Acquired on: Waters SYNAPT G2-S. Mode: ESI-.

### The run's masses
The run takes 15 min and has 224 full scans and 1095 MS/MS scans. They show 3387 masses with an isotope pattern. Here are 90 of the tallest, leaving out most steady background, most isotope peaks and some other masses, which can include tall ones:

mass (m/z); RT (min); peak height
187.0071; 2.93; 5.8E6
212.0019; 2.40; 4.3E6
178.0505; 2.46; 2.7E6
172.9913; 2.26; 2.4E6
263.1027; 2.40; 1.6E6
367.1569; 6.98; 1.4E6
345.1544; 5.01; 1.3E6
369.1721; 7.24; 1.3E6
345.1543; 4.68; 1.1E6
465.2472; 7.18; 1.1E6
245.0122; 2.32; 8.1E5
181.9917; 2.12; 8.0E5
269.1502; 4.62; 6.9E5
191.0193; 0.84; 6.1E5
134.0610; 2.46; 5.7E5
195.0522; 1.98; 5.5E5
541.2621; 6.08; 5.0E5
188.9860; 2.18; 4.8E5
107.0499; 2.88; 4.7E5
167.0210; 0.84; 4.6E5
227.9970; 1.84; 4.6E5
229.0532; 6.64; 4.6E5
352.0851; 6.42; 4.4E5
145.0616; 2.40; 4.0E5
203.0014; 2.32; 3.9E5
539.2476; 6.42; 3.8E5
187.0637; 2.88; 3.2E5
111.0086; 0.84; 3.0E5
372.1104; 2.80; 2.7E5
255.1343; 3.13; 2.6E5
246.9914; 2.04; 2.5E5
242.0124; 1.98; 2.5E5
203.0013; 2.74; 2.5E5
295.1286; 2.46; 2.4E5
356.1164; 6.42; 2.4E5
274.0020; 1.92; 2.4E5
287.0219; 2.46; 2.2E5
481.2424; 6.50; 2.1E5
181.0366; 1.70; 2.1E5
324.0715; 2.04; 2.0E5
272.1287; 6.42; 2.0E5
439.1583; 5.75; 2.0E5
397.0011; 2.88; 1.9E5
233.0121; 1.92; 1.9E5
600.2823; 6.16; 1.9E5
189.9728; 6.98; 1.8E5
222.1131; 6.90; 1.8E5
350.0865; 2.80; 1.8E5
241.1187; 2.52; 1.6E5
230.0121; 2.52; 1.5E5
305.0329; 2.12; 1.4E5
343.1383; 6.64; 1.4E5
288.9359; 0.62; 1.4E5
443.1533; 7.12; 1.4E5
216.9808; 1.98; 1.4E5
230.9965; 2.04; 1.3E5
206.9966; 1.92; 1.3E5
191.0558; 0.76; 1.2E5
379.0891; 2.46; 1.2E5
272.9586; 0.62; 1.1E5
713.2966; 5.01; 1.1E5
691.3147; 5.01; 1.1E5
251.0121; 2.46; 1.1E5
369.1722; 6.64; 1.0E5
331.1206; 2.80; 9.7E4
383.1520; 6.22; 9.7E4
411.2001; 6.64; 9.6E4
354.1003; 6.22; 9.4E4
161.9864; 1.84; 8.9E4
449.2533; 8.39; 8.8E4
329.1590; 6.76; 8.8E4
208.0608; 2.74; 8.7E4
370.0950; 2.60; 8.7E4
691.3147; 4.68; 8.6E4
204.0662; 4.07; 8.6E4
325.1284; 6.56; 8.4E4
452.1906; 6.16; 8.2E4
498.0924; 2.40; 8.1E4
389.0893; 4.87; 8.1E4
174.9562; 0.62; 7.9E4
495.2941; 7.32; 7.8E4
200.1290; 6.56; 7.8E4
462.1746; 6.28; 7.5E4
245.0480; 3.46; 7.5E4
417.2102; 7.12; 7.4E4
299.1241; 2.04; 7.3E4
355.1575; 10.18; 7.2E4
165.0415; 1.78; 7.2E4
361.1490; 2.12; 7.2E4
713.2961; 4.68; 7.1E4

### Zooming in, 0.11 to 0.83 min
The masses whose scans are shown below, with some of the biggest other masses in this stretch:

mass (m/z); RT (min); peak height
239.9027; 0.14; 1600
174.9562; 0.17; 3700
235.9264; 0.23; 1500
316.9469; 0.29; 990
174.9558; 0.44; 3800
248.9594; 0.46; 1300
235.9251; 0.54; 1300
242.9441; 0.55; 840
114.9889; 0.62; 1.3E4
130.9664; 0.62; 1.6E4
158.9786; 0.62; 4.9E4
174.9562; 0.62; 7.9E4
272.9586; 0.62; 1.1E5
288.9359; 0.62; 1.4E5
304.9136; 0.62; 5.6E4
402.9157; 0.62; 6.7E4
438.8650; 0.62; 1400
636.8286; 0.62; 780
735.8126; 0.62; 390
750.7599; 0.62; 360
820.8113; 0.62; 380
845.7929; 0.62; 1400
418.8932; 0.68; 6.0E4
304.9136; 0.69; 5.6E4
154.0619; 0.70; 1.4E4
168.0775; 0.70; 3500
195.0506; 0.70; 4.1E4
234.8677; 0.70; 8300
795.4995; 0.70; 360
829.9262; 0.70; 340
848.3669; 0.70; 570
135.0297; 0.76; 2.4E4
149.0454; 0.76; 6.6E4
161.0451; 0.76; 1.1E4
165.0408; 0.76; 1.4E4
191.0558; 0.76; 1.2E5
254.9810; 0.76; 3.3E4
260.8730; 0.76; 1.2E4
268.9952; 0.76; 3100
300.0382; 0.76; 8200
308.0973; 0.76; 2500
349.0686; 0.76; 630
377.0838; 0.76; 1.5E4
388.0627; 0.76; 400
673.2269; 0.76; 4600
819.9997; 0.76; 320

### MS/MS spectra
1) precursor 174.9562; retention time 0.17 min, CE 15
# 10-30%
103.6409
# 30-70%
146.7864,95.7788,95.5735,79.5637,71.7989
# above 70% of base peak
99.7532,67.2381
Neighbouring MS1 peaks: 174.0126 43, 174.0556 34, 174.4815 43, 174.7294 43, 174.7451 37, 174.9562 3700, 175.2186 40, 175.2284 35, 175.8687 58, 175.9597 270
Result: Likely inorganic or metal-containing ion. A better scan would help confirm this. (p = 0.78)

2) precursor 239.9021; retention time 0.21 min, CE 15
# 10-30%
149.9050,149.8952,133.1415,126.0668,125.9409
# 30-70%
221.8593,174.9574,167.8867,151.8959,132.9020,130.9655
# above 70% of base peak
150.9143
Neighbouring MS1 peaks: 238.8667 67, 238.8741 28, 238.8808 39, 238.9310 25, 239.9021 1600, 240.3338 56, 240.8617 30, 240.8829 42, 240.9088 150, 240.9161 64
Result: Likely inorganic or metal-containing ion. A better scan would help confirm this. (p = 0.78)

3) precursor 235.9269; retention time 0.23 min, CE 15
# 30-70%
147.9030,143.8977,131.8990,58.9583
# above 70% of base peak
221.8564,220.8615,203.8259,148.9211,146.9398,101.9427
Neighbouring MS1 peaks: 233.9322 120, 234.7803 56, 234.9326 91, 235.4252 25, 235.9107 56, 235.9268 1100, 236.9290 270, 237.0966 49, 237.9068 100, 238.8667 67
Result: Likely inorganic or metal-containing ion. A better scan would help confirm this. (p = 0.78)

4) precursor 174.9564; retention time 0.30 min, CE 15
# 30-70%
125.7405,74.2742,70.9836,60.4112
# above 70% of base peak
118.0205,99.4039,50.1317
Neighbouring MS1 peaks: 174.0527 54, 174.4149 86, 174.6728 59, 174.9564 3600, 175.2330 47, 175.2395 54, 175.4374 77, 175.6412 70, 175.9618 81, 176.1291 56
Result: Likely inorganic or metal-containing ion. A better scan would help confirm this. (p = 0.78)

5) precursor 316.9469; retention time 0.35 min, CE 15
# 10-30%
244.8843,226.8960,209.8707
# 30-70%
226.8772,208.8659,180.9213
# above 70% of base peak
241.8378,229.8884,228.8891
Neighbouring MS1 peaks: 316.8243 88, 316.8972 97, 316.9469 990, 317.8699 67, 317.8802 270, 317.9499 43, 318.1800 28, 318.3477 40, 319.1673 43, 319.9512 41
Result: Likely inorganic or metal-containing ion. A better scan would help confirm this. (p = 0.78)

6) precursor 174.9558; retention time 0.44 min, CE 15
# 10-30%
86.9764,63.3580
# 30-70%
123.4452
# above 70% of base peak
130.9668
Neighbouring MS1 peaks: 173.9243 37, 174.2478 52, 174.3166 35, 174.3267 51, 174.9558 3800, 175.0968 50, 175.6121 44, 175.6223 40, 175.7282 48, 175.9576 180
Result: Likely inorganic or metal-containing ion. A better scan would help confirm this. (p = 0.78)

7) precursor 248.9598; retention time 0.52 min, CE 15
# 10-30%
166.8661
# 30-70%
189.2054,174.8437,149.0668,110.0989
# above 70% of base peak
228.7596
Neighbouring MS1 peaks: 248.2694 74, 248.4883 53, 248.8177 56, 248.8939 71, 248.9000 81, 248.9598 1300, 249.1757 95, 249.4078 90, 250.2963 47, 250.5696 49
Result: Likely inorganic or metal-containing ion. A better scan would help confirm this. (p = 0.78)

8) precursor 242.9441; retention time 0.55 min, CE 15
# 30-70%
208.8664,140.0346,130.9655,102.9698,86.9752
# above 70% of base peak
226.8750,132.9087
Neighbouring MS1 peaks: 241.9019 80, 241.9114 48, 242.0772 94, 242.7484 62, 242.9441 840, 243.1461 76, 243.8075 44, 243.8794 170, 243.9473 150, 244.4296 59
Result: Likely inorganic or metal-containing ion. A better scan would help confirm this. (p = 0.77)

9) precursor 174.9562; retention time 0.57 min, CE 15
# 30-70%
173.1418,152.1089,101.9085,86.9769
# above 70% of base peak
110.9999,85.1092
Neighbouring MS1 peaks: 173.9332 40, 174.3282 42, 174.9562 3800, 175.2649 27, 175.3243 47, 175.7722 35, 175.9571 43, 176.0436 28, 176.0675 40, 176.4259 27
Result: Ion formula probably CH5O6P2-. Some main peaks are unassigned, so the spectrum may be mixed.

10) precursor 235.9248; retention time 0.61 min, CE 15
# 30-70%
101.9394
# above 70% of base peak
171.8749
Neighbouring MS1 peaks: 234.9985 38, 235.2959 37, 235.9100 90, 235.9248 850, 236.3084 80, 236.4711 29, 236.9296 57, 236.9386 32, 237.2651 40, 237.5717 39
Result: Likely inorganic or metal-containing ion. A better scan would help confirm this. (p = 0.78)

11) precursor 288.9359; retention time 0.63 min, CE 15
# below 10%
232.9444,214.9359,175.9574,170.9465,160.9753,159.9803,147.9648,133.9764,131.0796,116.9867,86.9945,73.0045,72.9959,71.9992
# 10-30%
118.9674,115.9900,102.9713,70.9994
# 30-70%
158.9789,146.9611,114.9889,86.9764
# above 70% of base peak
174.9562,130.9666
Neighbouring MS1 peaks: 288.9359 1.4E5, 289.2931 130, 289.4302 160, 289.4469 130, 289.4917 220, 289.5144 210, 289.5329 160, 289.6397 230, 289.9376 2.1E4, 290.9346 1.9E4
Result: Likely inorganic or metal-containing ion. (p = 0.80)

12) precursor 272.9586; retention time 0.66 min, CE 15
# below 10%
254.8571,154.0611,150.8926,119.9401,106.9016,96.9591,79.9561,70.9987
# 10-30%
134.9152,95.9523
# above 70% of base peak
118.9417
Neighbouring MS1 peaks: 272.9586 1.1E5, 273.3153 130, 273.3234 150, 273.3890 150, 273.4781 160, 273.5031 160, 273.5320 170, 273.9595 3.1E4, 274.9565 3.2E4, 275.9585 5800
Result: Likely inorganic or metal-containing ion. (p = 0.80)

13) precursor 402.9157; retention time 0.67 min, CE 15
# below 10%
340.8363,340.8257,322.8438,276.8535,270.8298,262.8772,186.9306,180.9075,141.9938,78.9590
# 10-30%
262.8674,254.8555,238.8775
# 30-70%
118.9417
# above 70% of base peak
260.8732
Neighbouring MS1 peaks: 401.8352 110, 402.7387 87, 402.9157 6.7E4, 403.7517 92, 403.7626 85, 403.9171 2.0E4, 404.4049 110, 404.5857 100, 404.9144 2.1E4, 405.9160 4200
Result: Likely inorganic or metal-containing ion. (p = 0.80)

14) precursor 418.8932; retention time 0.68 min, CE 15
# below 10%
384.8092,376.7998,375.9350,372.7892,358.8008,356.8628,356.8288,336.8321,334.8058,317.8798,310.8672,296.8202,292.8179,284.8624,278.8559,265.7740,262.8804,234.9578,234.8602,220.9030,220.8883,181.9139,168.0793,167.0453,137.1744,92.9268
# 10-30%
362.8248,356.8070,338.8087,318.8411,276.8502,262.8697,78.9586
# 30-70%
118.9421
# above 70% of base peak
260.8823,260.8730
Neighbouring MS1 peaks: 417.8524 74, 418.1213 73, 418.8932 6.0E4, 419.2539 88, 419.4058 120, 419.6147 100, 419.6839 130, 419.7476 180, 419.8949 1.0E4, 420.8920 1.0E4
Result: Likely inorganic or metal-containing ion. A better scan would help confirm this. (p = 0.78)

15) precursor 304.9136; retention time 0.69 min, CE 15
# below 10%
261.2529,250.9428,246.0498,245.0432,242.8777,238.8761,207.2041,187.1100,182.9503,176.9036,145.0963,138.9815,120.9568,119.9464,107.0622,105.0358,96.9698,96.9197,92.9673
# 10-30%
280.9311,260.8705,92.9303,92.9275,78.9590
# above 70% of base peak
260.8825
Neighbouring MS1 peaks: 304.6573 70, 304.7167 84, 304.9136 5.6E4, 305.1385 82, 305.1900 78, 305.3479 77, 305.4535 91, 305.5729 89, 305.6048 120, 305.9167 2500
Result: Likely inorganic or metal-containing ion. A better scan would help confirm this. (p = 0.78)

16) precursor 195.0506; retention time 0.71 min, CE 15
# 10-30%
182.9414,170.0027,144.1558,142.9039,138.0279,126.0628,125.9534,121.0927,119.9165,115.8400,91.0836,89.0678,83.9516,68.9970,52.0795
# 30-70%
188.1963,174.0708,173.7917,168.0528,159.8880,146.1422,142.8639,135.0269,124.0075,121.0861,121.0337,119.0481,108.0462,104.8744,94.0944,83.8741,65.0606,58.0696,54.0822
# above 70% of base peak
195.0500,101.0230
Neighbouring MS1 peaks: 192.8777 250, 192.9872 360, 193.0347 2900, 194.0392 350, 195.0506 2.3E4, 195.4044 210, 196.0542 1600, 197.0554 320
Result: Ion formula C6H11O7-; adduct and structure open. A better scan would help confirm this. Some main peaks are unassigned, so the spectrum may be mixed.

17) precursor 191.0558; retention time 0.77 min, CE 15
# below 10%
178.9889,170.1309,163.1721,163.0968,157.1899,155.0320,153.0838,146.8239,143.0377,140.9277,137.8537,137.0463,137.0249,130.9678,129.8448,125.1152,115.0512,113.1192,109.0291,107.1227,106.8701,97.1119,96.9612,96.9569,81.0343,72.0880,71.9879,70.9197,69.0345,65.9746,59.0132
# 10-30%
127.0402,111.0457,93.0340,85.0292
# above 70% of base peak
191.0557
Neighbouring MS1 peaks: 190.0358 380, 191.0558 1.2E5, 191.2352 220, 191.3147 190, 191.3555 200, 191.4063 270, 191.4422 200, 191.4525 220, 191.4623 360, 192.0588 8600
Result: Mass differences fit CH2O2 + H2O to 127.0402. Tentatively Quinic acid, O=C(O)C1(O)CC(O)C(O)C(O)C1 (C7H12O6, [M-H]-). (p = 0.57).
Ranked candidates for C7H12O6 [M-H]-:
0.57 Quinic acid, O=C(O)C1(O)CC(O)C(O)C(O)C1
0.05 O=C(O)C1(O)CC(CO)C(O)C1O
0.04 2,3,5,6-tetrahydroxycyclohexane-1-carboxylic acid, O=C(O)C1C(O)C(O)CC(O)C1O
0.34 other

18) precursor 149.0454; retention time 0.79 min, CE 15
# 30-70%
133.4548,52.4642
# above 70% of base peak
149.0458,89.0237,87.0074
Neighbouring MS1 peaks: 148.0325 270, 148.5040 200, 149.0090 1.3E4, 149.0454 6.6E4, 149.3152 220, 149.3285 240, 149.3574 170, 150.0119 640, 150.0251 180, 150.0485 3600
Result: Mass differences fit C2H4O2 to 89.0237. Ion formula C5H9O5-; adduct and structure open. A better scan would help confirm this. (p = 0.94)

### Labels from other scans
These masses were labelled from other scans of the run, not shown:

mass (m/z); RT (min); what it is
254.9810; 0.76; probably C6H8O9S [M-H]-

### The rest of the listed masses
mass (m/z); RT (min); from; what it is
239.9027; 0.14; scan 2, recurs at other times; probably an inorganic or metal-containing ion (perhaps background, or a peak's tail)
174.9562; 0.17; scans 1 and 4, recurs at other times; probably an inorganic or metal-containing ion (perhaps background, or a peak's tail)
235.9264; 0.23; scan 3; probably an inorganic or metal-containing ion
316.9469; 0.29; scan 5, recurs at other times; probably an inorganic or metal-containing ion (perhaps background, or a peak's tail)
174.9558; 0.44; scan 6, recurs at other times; probably an inorganic or metal-containing ion (perhaps background, or a peak's tail)
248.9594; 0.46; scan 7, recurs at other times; probably an inorganic or metal-containing ion (perhaps background, or a peak's tail)
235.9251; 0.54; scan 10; probably an inorganic or metal-containing ion
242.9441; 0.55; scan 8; probably an inorganic or metal-containing ion
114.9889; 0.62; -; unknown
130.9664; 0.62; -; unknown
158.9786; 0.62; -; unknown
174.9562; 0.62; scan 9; tentatively CH5O6P2- (the spectrum may be mixed)
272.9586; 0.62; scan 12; probably an inorganic or metal-containing ion
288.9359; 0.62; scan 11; probably an inorganic or metal-containing ion
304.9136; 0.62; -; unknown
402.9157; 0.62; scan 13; probably an inorganic or metal-containing ion
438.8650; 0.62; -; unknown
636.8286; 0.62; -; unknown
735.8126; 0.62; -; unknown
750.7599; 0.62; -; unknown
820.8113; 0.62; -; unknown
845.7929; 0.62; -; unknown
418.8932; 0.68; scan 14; probably an inorganic or metal-containing ion
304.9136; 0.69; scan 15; probably an inorganic or metal-containing ion
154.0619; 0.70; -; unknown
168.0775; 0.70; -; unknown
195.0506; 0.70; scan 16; probably C6H11O7- (the spectrum may be mixed)
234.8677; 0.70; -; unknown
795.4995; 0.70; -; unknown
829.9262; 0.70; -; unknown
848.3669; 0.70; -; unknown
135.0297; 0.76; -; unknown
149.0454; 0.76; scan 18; probably C5H9O5-
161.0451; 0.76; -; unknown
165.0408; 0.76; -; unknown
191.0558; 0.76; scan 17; tentatively Quinic acid, C7H12O6 [M-H]-
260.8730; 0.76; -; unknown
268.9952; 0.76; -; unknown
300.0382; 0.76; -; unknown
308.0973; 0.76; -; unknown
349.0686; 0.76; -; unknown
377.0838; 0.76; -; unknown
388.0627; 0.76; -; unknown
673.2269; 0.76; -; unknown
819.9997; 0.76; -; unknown